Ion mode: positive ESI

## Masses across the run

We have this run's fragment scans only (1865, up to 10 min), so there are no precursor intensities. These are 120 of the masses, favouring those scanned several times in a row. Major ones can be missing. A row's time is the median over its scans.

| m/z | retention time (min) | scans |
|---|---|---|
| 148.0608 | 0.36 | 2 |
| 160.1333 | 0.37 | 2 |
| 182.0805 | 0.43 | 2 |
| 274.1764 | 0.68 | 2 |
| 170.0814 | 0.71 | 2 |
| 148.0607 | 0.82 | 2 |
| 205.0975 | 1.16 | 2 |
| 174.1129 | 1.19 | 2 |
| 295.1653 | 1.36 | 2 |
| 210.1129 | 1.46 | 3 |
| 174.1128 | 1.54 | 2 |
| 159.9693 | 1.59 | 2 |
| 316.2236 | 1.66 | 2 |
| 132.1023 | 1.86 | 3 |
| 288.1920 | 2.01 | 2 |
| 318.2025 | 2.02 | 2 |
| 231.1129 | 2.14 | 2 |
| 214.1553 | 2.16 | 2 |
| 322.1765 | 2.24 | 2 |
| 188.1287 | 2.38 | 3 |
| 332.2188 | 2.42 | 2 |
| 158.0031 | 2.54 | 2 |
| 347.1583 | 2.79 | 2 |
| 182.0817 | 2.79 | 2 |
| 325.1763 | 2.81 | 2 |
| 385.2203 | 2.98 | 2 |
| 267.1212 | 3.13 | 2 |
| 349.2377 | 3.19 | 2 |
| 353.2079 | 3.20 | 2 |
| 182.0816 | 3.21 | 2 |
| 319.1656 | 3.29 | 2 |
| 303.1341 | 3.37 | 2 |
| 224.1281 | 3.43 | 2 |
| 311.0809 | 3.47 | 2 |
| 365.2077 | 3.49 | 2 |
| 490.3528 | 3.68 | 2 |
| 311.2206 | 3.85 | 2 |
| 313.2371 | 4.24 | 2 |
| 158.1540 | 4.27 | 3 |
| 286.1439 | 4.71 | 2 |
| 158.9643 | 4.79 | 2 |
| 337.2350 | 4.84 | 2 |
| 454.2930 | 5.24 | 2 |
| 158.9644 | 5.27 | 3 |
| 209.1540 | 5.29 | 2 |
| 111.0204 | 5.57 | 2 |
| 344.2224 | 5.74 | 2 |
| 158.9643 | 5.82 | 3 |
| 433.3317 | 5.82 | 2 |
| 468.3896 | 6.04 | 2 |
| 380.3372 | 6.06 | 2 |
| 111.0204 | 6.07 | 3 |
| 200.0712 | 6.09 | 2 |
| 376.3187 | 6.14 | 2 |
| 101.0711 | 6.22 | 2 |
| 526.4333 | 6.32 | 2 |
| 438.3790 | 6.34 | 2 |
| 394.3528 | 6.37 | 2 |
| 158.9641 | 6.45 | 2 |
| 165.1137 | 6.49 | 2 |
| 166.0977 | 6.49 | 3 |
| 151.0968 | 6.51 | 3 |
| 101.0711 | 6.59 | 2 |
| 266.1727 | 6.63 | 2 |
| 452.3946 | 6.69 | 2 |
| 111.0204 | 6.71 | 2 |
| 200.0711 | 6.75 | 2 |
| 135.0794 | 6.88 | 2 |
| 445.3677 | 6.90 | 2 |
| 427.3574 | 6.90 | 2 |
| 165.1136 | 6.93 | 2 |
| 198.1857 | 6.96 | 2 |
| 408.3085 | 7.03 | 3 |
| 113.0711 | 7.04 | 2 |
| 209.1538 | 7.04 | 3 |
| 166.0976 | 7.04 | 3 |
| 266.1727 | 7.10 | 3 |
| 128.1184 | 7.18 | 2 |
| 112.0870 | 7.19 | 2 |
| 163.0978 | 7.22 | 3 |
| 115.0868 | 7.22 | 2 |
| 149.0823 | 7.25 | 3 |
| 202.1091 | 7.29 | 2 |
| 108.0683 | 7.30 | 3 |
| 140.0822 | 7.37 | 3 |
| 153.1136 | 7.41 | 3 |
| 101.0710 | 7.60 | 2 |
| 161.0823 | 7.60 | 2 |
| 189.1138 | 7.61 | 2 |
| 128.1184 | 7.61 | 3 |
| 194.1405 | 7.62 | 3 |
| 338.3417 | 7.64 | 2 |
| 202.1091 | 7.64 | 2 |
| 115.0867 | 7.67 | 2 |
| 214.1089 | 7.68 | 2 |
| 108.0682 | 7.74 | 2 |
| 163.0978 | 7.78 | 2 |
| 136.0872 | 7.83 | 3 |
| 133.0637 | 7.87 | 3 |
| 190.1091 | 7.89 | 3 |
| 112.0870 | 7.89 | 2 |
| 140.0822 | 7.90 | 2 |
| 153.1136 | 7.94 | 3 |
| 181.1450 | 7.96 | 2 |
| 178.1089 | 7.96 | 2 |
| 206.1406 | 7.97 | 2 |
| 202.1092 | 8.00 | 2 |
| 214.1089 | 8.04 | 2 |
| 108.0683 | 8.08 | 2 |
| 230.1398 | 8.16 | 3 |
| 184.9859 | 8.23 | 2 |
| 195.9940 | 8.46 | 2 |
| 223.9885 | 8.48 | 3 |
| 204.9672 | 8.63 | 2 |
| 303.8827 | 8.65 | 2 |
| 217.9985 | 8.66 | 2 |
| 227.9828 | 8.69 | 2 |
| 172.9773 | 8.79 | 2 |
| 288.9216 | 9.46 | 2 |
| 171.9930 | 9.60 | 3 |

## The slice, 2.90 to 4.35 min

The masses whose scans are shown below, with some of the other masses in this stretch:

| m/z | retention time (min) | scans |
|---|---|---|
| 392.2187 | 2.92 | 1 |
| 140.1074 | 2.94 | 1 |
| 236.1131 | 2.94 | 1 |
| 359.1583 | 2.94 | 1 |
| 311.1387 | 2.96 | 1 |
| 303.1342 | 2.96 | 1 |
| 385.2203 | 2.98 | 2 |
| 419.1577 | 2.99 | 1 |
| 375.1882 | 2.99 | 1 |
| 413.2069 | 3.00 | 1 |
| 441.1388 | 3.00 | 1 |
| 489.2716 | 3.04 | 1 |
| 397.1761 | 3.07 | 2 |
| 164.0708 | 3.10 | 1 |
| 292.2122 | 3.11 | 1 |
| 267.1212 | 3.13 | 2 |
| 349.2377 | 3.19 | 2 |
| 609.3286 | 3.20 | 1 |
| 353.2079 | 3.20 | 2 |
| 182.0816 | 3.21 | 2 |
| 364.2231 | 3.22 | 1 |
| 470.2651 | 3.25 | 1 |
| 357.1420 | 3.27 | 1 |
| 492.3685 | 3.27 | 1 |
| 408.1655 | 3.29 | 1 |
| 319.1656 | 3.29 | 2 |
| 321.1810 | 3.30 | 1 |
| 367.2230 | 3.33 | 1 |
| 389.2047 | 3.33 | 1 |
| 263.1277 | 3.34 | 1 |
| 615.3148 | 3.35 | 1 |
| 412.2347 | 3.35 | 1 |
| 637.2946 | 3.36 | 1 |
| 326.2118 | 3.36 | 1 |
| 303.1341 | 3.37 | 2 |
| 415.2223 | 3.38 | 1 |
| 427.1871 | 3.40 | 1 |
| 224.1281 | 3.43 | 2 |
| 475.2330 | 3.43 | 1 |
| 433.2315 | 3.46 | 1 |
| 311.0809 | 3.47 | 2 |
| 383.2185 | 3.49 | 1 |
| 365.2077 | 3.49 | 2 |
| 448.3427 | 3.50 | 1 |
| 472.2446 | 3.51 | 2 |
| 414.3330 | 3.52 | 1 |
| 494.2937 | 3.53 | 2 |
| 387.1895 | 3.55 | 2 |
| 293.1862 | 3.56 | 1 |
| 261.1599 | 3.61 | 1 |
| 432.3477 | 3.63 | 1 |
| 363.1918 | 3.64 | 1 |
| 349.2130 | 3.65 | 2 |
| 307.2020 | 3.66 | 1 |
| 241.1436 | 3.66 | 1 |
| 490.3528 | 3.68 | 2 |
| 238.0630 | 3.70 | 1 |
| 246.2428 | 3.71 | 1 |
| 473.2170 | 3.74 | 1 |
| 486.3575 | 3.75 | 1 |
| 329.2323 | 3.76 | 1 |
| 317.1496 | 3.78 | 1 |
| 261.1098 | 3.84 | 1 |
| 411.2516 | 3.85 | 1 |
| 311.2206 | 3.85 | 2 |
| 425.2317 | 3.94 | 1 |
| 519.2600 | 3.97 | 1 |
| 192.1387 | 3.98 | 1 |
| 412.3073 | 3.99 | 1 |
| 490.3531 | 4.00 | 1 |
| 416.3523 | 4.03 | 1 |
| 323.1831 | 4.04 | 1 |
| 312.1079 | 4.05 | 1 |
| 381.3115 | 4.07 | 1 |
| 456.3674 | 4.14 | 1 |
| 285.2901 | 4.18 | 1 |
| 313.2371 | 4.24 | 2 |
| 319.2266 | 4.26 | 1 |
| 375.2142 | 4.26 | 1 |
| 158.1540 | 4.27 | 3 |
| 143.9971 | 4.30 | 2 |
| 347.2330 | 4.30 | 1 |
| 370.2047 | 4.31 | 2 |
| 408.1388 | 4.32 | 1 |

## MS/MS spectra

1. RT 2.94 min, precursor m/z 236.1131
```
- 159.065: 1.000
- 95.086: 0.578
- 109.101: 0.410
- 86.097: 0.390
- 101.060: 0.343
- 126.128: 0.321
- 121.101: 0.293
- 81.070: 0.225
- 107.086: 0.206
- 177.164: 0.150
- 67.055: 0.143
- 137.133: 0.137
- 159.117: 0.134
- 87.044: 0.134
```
Ion formula probably C9H18NO6+.
Assigned peaks:
67.055 C5H7+
81.070 C6H9+
86.097 C5H12N+
87.044 C4H7O2+
95.086 C7H11+
101.060 C5H9O2+
107.086 C8H11+
109.101 C8H13+
159.065 C7H11O4+ (loss of C2H7NO2)

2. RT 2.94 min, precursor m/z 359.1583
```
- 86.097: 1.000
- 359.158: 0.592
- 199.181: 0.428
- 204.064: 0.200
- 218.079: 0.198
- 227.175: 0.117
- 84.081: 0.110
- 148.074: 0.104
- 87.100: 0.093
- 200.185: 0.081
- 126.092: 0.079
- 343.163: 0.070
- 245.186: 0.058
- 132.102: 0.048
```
Likely formula C17H24N2O5 ([M+Na]+, ion C17H24N2NaO5+).
Assigned peaks:
84.081 C5H10N+
86.097 C5H12N+
126.092 C7H12NO+
132.102 C6H14NO2+
148.074 C7H11NNaO+
204.064 C9H11NNaO3+
218.079 C10H13NNaO3+
359.158 precursor

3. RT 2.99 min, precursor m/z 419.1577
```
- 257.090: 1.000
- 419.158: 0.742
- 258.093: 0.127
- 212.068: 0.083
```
[M+Na]+ of C22H24N2O5; probably Benazeprilat, O=C(O)CN1C(=O)C(NC(CCc2ccccc2)C(=O)O)CCc2ccccc21 or a near isomer. Likely class: Carboxylic acids and derivatives.
Assigned peaks:
212.068 C11H11NNaO2+
257.090 C12H14N2NaO3+
419.158 precursor

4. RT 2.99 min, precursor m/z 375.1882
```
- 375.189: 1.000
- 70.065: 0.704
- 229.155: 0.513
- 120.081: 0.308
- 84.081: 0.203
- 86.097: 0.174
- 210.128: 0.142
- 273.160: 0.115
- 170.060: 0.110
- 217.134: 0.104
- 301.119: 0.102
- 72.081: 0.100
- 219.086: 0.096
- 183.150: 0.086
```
Low-mass fragments fit 120.081 C8H10N+, 86.097 C5H12N+, 84.081 C5H10N+, 72.081 C4H10N+, 70.065 C4H8N+. Possible markers: 120.081 (phenylalanine immonium), 86.097 (leucine or isoleucine immonium), 84.081 (lysine or pipecolate immonium). No confident formula. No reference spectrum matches.

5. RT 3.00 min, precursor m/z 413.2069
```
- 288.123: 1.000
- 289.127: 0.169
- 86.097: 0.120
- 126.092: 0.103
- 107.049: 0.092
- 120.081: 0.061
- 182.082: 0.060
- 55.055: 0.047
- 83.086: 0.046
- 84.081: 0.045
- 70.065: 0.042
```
Ion formula probably C23H29N2O5+.
Assigned peaks:
55.055 C4H7+
70.065 C4H8N+
83.086 C6H11+
84.081 C5H10N+
86.097 C5H12N+
107.049 C7H7O+
120.081 C8H10N+
126.092 C7H12NO+
182.082 C9H12NO3+
288.123 C16H18NO4+

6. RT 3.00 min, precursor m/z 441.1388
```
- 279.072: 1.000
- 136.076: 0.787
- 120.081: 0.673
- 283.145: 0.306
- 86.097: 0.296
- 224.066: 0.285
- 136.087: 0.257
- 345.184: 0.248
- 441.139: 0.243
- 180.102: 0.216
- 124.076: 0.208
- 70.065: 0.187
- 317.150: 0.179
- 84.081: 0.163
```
Comes out with scan 3, and together they fit one molecule, C22H24N2O5, as [M+Na]+ there and [M+2Na-H]+ here. Without that clue: Low-mass fragments fit 136.087 C7H10N3+, 136.076 C8H10NO+, 124.076 C7H10NO+, 120.081 C8H10N+, 86.097 C5H12N+, 84.081 C5H10N+, 70.065 C4H8N+. Possible markers: 136.076 (tyrosine immonium), 120.081 (phenylalanine immonium), 86.097 (leucine or isoleucine immonium). No confident formula. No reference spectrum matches.

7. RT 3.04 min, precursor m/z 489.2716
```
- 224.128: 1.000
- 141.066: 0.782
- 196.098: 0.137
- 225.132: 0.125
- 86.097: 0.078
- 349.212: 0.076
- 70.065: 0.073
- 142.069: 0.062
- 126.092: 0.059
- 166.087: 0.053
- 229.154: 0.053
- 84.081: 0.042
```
Ion formula probably C25H37N4O6+. The call may need more than this one scan.
Assigned peaks:
70.065 C4H8N+
84.081 C5H10N+
86.097 C5H12N+
126.092 C7H12NO+
141.066 C6H9N2O2+
166.087 C9H12NO2+
196.098 C10H14NO3+
224.128 C12H18NO3+
229.154 C11H21N2O3+
349.212 C19H29N2O4+

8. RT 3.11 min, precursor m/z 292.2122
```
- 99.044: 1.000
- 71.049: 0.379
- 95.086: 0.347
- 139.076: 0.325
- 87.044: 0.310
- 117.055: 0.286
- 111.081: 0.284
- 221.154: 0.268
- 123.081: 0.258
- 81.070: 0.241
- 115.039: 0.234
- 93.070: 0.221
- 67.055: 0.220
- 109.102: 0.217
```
A weak lead: FA 14:1;O3, C14H26O5, [M+NH4]+.
Assigned peaks:
67.055 C5H7+
71.049 C4H7O+
81.070 C6H9+
87.044 C4H7O2+
93.070 C7H9+
95.086 C7H11+
99.044 C5H7O2+
109.102 C8H13+
111.081 C7H11O+
115.039 C5H7O3+
117.055 C5H9O3+
123.081 C8H11O+
139.076 C8H11O2+
221.154 C14H21O2+

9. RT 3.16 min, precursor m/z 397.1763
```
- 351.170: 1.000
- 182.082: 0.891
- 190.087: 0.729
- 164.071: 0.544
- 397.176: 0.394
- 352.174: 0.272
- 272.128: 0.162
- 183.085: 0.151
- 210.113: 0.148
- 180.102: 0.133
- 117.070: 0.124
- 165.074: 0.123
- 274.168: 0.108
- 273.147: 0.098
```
[M+H]+ of C22H24N2O5; probably Benazeprilat, O=C(O)CN1C(=O)C(NC(CCc2ccccc2)C(=O)O)CCc2ccccc21 or a near isomer.
Assigned peaks:
117.070 C9H9+
164.071 C9H10NO2+
180.102 C10H14NO2+
182.082 C9H12NO3+
190.087 C11H12NO2+
210.113 C11H16NO3+
272.128 C16H18NO3+
274.168 C16H22N2O2+•
351.170 C21H23N2O3+ (loss of CH2O2)
397.176 precursor

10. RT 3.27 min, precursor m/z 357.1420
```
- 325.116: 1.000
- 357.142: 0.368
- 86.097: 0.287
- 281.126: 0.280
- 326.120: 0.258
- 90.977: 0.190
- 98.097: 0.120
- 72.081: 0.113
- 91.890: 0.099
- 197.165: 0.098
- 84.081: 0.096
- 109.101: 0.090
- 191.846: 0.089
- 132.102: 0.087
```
Ion formula C17H22N2NaO5+; adduct and structure open. Another ion of the same compound would help confirm this.
Assigned peaks:
72.081 C4H10N+
84.081 C5H10N+
86.097 C5H12N+
98.097 C6H12N+
109.101 C8H13+
132.102 C6H14NO2+
281.126 C15H18N2NaO2+ (loss of C2H4O3)
325.116 C16H18N2NaO4+ (loss of CH4O)
357.142 precursor

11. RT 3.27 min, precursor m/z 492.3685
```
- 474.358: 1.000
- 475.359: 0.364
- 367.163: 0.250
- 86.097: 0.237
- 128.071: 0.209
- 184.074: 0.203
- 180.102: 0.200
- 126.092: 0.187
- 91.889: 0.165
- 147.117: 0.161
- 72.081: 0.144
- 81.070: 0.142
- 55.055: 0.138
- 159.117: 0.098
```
Ion formula C29H50NO5+; adduct and structure open.
Candidates for C29H49NO5 [M+H]+, with the chance of each:
CC(C)C(NC1CCC2(C)C(C1)CC(O)C1C2CCC2(C)C(C(C)CCC(=O)O)CCC12)C(=O)O: 9%
CNC1C(C)OC(OC2CCC3(C)C(CCC4C3CCC3(C)C(C(C)=O)CCC43O)C2)CC1OC: 4%
not listed: 87%
Assigned peaks:
55.055 C4H7+
72.081 C4H10N+
81.070 C6H9+
86.097 C5H12N+
126.092 C7H12NO+
128.071 C6H10NO2+
147.117 C11H15+
159.117 C12H15+
180.102 C10H14NO2+
474.358 C29H48NO4+ (loss of H2O)

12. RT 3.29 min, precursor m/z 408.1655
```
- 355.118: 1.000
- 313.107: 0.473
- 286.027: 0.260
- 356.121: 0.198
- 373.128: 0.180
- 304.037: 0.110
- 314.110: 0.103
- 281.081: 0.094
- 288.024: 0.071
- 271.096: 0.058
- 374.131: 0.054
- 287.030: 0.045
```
Likely formula C20H22O8 ([M+NH4]+, ion C20H26NO8+).
Candidates for C20H22O8 [M+NH4]+, with the chance of each:
COc1cc(CCC(=O)O)cc(-c2cc(CCC(=O)O)cc(OC)c2O)c1O: 34%
COc1ccc(-c2c(C(=O)O)cc(OC)c(OC)c2OC)c(CCC(=O)O)c1: 5%
not listed: 61%
Assigned peaks:
271.096 C16H15O4+
281.081 C17H13O4+
313.107 C18H17O5+
355.118 C20H19O6+ (loss of 2 H2O + NH3)
373.128 C20H21O7+ (loss of H2O + NH3)

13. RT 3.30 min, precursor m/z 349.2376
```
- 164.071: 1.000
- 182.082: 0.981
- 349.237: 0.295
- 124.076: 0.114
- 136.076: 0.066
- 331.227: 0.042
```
Low-mass fragments fit 136.076 C8H10NO+, 124.076 C7H10NO+. No confident formula. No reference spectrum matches.

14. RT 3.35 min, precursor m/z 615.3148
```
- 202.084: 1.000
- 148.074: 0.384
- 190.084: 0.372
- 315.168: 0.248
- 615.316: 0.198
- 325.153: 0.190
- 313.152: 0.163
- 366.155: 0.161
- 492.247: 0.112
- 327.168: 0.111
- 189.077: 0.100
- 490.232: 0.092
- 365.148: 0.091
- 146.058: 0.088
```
Tentatively Urobilinogen, CCC1=C(C)C(Cc2[nH]c(Cc3[nH]c(CC4NC(=O)C(C)=C4CC)c(C)c3CCC(=O)O)c(CCC(=O)O)c2C)NC1=O (C33H44N4O6, [M+Na]+).
Candidates for C33H44N4O6 [M+Na]+, with the chance of each:
Urobilinogen, CCC1=C(C)C(Cc2[nH]c(Cc3[nH]c(CC4NC(=O)C(C)=C4CC)c(C)c3CCC(=O)O)c(CCC(=O)O)c2C)NC1=O: 66%
CCC1=C(C)C(Cc2[nH]c(Cc3[nH]c(CC4NC(=O)C(CC)=C4C)c(C)c3CCC(=O)O)c(CCC(=O)O)c2C)NC1=O: 8%
not listed: 26%
Assigned peaks:
146.058 C7H9NNaO+
148.074 C7H11NNaO+
190.084 C9H13NNaO2+
202.084 C10H13NNaO2+
490.232 C26H33N3NaO5+
492.247 C26H35N3NaO5+
615.316 precursor

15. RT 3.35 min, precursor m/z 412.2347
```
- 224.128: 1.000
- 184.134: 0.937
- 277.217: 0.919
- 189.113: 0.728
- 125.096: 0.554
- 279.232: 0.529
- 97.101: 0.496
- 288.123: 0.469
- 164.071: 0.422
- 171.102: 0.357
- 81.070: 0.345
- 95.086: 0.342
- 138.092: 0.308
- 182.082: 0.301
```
Ion formula probably C18H38NO7S+. This scan alone may not settle the call.
Assigned peaks:
81.070 C6H9+
95.086 C7H11+
97.101 C7H13+
125.096 C8H13O+
164.071 C9H10NO2+
171.102 C9H15O3+
182.082 C9H12NO3+
184.134 C10H18NO2+
189.113 C9H17O4+
224.128 C12H18NO3+

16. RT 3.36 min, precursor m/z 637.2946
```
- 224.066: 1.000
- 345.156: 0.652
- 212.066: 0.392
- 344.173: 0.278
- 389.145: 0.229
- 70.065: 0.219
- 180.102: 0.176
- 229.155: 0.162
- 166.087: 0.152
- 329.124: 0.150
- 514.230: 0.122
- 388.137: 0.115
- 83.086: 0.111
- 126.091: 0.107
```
Comes out with scan 14, and together they fit one molecule, C33H44N4O6, as [M+Na]+ there and [M+2Na-H]+ here. From this scan alone: Low-mass fragments fit 126.091 C7H12NO+, 83.086 C6H11+, 70.065 C4H8N+. Possible markers: 70.065 (proline immonium). No confident formula. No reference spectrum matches.

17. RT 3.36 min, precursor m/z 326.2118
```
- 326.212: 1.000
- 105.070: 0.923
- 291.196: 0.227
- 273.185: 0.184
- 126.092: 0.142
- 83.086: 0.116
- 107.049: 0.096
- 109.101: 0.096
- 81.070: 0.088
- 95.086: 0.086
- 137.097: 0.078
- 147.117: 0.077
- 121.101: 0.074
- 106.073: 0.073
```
Likely formula C21H27NO2 ([M+H]+, ion C21H28NO2+).
Assigned peaks:
81.070 C6H9+
83.086 C6H11+
95.086 C7H11+
105.070 C8H9+
107.049 C7H7O+
109.101 C8H13+
121.101 C9H13+
126.092 C7H12NO+
137.097 C9H13O+
147.117 C11H15+
273.185 C18H25O2+ (loss of C3H3N)
326.212 precursor

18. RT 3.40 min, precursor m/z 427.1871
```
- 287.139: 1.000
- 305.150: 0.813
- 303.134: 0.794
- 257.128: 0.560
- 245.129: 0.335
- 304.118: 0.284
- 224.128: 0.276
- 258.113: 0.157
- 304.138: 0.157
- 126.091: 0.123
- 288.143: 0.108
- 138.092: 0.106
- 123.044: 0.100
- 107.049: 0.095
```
Ion formula probably C23H27N2O6+.
Assigned peaks:
107.049 C7H7O+
123.044 C7H7O2+
126.091 C7H12NO+
138.092 C8H12NO+
224.128 C12H18NO3+
245.129 C14H17N2O2+
257.128 C15H17N2O2+
258.113 C15H16NO3+
287.139 C16H19N2O3+
303.134 C16H19N2O4+
304.118 C16H18NO5+
305.150 C16H21N2O4+

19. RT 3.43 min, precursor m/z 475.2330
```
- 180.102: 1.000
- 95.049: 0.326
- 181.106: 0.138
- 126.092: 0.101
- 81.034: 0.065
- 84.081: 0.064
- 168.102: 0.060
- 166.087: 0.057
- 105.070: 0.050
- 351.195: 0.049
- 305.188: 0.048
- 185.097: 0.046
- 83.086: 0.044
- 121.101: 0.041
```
Low-mass fragments fit 126.092 C7H12NO+, 95.049 C6H7O+, 84.081 C5H10N+, 81.034 C5H5O+. No confident formula. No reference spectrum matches.

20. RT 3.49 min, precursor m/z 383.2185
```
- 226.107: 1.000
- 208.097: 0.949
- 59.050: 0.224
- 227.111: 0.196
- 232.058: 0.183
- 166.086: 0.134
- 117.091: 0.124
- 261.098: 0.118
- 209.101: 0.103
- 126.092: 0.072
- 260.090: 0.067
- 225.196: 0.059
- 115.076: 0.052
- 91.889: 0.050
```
Low-mass fragments fit 126.092 C7H12NO+, 117.091 C6H13O2+, 115.076 C6H11O2+, 59.050 C3H7O+. Ranked ion formulas (unconfirmed): C19H31N2O6+, score 0.08. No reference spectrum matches.

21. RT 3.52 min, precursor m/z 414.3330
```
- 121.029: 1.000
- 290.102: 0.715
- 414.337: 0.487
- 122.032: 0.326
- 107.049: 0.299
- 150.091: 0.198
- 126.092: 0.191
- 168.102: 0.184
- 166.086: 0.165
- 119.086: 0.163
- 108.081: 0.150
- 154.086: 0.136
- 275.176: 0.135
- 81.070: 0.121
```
Low-mass fragments fit 154.086 C8H12NO2+, 150.091 C9H12NO+, 126.092 C7H12NO+, 119.086 C9H11+, 108.081 C7H10N+, 107.049 C7H7O+, 81.070 C6H9+. No confident formula. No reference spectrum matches.

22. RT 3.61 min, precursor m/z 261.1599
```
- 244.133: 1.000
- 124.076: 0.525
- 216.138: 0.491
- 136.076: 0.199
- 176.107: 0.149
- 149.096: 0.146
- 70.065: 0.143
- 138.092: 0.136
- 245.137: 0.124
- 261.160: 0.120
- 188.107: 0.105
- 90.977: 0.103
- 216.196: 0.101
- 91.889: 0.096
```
Likely formula C15H20N2O2 ([M+H]+, ion C15H21N2O2+).
Assigned peaks:
70.065 C4H8N+
124.076 C7H10NO+
136.076 C8H10NO+
138.092 C8H12NO+
149.096 C10H13O+
176.107 C11H14NO+ (loss of C4H7NO)
188.107 C12H14NO+ (loss of C3H7NO)
216.138 C14H18NO+ (loss of CH3NO)
244.133 C15H18NO2+ (loss of NH3)
261.160 precursor

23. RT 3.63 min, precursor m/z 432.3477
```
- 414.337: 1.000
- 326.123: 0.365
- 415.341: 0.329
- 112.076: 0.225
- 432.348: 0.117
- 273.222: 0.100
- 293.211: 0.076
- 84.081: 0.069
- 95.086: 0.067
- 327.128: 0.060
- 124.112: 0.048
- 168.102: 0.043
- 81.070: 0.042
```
Likely formula C27H45NO3 ([M+H]+, ion C27H46NO3+).
Candidates for C27H45NO3 [M+H]+, with the chance of each:
CC1CNC2C(C)C3C(CC4C5CCC6CC(O)CCC6(C)C5CCC43C)OC2(O)C1: 35%
CC1CNC2(CC1O)OC1CC3C4CCC5CC(O)CCC5(C)C4CCC3(C)C1C2C: 6%
Peimine, CC1CCC2N(C1)CC1C3CC4C(CC(O)C5CC(O)CCC54C)C3CCC1C2(C)O: 3%
not listed: 56%
Assigned peaks:
81.070 C6H9+
84.081 C5H10N+
95.086 C7H11+
112.076 C6H10NO+
124.112 C8H14N+
168.102 C9H14NO2+
273.222 C19H29O+
293.211 C18H29O3+
414.337 C27H44NO2+ (loss of H2O)
432.348 precursor

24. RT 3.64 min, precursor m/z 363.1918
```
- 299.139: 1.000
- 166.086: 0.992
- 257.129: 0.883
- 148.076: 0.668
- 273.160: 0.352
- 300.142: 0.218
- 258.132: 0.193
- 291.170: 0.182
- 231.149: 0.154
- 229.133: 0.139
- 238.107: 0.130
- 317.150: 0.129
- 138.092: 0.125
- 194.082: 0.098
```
Likely formula C19H26N2O5 ([M+H]+, ion C19H27N2O5+).
Assigned peaks:
138.092 C8H12NO+
148.076 C9H10NO+
166.086 C9H12NO2+
194.082 C10H12NO3+
229.133 C14H17N2O+
231.149 C14H19N2O+
238.107 C12H16NO4+
257.129 C15H17N2O2+
273.160 C16H21N2O2+ (loss of C3H6O3)
291.170 C16H23N2O3+ (loss of C3H4O2)
299.139 C17H19N2O3+
317.150 C17H21N2O4+ (loss of C2H6O)

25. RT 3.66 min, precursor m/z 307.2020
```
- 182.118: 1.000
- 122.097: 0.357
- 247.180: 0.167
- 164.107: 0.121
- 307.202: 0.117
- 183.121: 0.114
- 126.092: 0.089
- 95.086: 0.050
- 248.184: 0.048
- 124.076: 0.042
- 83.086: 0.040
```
Ion formula probably C17H27N2O3+.
Assigned peaks:
83.086 C6H11+
95.086 C7H11+
122.097 C8H12N+
124.076 C7H10NO+
126.092 C7H12NO+
164.107 C10H14NO+
182.118 C10H16NO2+
247.180 C15H23N2O+ (loss of C2H4O2)
307.202 precursor

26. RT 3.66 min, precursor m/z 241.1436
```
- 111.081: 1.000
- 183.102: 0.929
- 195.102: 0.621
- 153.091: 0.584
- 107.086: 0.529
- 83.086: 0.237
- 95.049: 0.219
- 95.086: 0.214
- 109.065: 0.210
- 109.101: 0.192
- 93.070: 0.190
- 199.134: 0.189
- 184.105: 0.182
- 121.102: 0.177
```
Formula only (level 4): C13H20O4, [M+H]+.
Assigned peaks:
83.086 C6H11+
93.070 C7H9+
95.049 C6H7O+
95.086 C7H11+
107.086 C8H11+
109.065 C7H9O+
109.101 C8H13+
111.081 C7H11O+
121.102 C9H13+
153.091 C9H13O2+ (loss of C4H8O2)
183.102 C10H15O3+ (loss of C3H6O)
195.102 C11H15O3+ (loss of C2H6O)
199.134 C11H19O3+ (loss of C2H2O)

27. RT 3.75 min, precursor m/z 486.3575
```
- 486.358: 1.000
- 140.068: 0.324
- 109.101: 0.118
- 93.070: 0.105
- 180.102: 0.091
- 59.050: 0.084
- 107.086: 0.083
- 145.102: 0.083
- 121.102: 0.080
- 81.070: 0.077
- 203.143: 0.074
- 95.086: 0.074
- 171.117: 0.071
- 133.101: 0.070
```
Ion formula probably C30H48NO4+.
Assigned peaks:
59.050 C3H7O+
81.070 C6H9+
93.070 C7H9+
95.086 C7H11+
107.086 C8H11+
109.101 C8H13+
121.102 C9H13+
133.101 C10H13+
145.102 C11H13+
171.117 C13H15+
180.102 C10H14NO2+
203.143 C14H19O+
486.358 precursor

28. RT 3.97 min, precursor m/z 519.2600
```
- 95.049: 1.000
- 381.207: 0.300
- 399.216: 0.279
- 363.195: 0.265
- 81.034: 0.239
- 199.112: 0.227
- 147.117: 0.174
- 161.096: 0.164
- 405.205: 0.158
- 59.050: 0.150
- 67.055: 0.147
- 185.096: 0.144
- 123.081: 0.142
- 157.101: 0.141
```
Ion formula probably C28H39O9+.
Assigned peaks:
59.050 C3H7O+
67.055 C5H7+
81.034 C5H5O+
95.049 C6H7O+
123.081 C8H11O+
147.117 C11H15+
157.101 C12H13+
161.096 C11H13O+
185.096 C13H13O+
199.112 C14H15O+
381.207 C24H29O4+
399.216 C24H31O5+
405.205 C26H29O4+

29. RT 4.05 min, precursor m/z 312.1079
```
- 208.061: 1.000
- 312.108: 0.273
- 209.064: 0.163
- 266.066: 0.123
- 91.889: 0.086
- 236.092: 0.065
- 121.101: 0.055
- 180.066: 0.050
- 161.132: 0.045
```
Ion formula probably C14H18NO7+.
Assigned peaks:
121.101 C9H13+
161.132 C12H17+
180.066 C9H10NO3+
208.061 C10H10NO4+
236.092 C12H14NO4+ (loss of C2H4O3)
266.066 C12H12NO6+ (loss of C2H6O)
312.108 precursor

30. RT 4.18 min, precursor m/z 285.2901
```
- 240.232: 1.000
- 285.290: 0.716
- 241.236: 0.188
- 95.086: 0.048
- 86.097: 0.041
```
[M+H]+ of C17H36N2O; probably N-[3-(Dimethylamino)propyl]dodecanamide, CCCCCCCCCCCC(=O)NCCCN(C)C or a near isomer. Likely class: Fatty Acyls.
Assigned peaks:
86.097 C5H12N+
95.086 C7H11+
240.232 C15H30NO+ (loss of C2H7N)
285.290 precursor

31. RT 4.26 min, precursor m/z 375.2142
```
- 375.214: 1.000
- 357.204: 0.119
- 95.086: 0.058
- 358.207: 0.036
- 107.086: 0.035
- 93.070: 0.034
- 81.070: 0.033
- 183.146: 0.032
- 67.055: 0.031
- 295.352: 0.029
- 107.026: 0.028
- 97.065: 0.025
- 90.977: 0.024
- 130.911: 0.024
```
Likely formula C20H32O5 ([M+Na]+, ion C20H32NaO5+).
Candidates for C20H32O5 [M+Na]+, with the chance of each:
PGI2, CCCCCC(O)C=CC1C(O)CC2OC(=CCCCC(=O)O)CC21: 39%
15-keto-PGF2alpha (LMFA03010026), CCCCCC(=O)C=CC1C(O)CC(O)C1CC=CCCCC(=O)O: 12%
15-keto Prostaglandin E1, CCCCCC(=O)C=CC1C(O)CC(=O)C1CCCCCCC(=O)O: 9%
not listed: 40%
Assigned peaks:
67.055 C5H7+
81.070 C6H9+
93.070 C7H9+
95.086 C7H11+
97.065 C6H9O+
107.086 C8H11+
357.204 C20H30NaO4+ (loss of H2O)
375.214 precursor

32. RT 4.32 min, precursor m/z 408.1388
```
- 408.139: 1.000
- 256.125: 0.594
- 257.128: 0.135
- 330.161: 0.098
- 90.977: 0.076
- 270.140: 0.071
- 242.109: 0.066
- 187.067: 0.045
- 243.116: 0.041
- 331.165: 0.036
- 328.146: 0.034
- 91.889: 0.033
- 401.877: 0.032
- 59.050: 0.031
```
Low-mass fragments fit 59.050 C3H7O+. No confident formula. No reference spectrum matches.

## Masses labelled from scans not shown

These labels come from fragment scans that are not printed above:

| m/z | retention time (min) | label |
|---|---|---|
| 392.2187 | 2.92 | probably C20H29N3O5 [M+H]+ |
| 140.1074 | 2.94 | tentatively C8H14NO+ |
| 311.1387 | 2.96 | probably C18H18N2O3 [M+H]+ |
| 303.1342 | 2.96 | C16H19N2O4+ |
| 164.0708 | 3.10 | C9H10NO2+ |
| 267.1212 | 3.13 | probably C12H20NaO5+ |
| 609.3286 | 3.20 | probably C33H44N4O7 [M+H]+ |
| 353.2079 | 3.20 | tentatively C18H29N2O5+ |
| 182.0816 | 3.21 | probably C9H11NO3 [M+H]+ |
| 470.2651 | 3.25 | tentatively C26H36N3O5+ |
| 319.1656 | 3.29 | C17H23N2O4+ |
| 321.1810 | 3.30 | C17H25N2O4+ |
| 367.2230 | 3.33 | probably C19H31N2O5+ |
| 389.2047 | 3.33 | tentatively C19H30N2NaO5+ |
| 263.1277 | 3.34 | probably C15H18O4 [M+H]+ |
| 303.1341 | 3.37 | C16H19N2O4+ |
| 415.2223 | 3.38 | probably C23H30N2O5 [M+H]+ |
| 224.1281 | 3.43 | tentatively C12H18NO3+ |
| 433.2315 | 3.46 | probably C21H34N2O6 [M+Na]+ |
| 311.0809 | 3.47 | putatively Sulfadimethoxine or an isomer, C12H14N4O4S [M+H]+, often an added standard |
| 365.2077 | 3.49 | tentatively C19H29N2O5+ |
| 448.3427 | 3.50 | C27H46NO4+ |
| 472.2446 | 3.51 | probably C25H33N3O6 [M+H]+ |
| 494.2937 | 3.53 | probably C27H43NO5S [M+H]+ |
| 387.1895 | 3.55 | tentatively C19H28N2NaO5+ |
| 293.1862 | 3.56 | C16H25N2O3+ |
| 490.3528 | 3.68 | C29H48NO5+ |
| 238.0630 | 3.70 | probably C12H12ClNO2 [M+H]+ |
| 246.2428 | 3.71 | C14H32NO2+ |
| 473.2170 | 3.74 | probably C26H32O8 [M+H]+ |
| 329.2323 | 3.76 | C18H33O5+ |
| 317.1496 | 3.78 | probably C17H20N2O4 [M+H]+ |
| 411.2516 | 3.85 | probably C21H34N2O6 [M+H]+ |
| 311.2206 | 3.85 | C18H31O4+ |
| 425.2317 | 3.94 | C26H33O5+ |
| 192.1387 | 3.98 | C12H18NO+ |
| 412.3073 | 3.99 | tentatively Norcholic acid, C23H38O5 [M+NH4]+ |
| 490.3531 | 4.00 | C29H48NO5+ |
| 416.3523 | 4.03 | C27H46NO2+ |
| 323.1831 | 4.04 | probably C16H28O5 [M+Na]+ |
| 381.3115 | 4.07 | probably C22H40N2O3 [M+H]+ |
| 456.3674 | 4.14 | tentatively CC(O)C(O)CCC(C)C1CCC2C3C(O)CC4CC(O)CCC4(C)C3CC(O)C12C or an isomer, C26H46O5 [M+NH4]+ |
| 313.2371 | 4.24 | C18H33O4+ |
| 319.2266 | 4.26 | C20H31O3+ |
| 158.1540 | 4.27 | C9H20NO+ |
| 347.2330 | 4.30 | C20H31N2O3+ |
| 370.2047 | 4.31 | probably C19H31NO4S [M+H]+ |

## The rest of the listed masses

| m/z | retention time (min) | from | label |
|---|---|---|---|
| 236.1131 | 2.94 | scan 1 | tentatively C9H18NO6+ |
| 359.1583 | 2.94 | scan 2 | probably C17H24N2O5 [M+Na]+ |
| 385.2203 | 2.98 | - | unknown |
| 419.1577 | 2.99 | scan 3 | likely Benazeprilat or an isomer, C22H24N2O5 [M+Na]+ |
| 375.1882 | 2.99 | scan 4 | unknown |
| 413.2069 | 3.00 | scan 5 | tentatively C23H29N2O5+ |
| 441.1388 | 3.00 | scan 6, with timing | probably [M+2Na-H]+ of the molecule that gives 397.1761 (likely Benazeprilat or an isomer) |
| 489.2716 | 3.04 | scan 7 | tentatively C25H37N4O6+ |
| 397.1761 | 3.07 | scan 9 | likely Benazeprilat or an isomer, C22H24N2O5 [M+H]+ |
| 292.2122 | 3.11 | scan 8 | tentatively FA 14:1;O3, C14H26O5 [M+NH4]+ |
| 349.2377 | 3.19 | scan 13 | unknown |
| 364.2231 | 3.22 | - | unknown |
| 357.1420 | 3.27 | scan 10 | probably C17H22N2NaO5+ |
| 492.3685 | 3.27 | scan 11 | C29H50NO5+ |
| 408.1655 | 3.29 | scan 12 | probably C20H22O8 [M+NH4]+ |
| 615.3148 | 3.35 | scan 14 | tentatively Urobilinogen, C33H44N4O6 [M+Na]+ |
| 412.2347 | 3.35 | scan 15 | tentatively C18H38NO7S+ |
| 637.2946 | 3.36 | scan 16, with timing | probably [M+2Na-H]+ of the molecule that gives 615.3148 (tentatively Urobilinogen) |
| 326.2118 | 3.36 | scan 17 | probably C21H27NO2 [M+H]+ |
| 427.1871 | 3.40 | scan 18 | tentatively C23H27N2O6+ |
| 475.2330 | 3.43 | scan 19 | unknown |
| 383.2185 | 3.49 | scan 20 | unknown |
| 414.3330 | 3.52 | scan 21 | unknown |
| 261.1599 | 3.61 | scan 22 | probably C15H20N2O2 [M+H]+ |
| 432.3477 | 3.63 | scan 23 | probably C27H45NO3 [M+H]+ |
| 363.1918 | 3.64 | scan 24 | probably C19H26N2O5 [M+H]+ |
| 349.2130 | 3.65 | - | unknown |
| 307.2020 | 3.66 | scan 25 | tentatively C17H27N2O3+ |
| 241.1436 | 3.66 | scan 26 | probably C13H20O4 [M+H]+ |
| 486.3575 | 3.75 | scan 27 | tentatively C30H48NO4+ |
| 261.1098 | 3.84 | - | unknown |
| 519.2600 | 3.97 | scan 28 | tentatively C28H39O9+ |
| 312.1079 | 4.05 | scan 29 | tentatively C14H18NO7+ |
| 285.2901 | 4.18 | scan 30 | likely N-[3-(Dimethylamino)propyl]dodecanamide or an isomer, C17H36N2O [M+H]+, usually a lab contaminant |
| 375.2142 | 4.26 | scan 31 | probably C20H32O5 [M+Na]+ |
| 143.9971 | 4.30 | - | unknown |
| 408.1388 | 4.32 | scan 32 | unknown |

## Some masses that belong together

- At 3.07 min, 2 masses probably come from one molecule, likely Benazeprilat or an isomer (C22H24N2O5): 397.1761 [M+H]+ and 441.1388 [M+2Na-H]+.
- At 3.35 min, 2 masses probably come from one molecule, tentatively Urobilinogen (C33H44N4O6): 615.3148 [M+Na]+ and 637.2946 [M+2Na-H]+.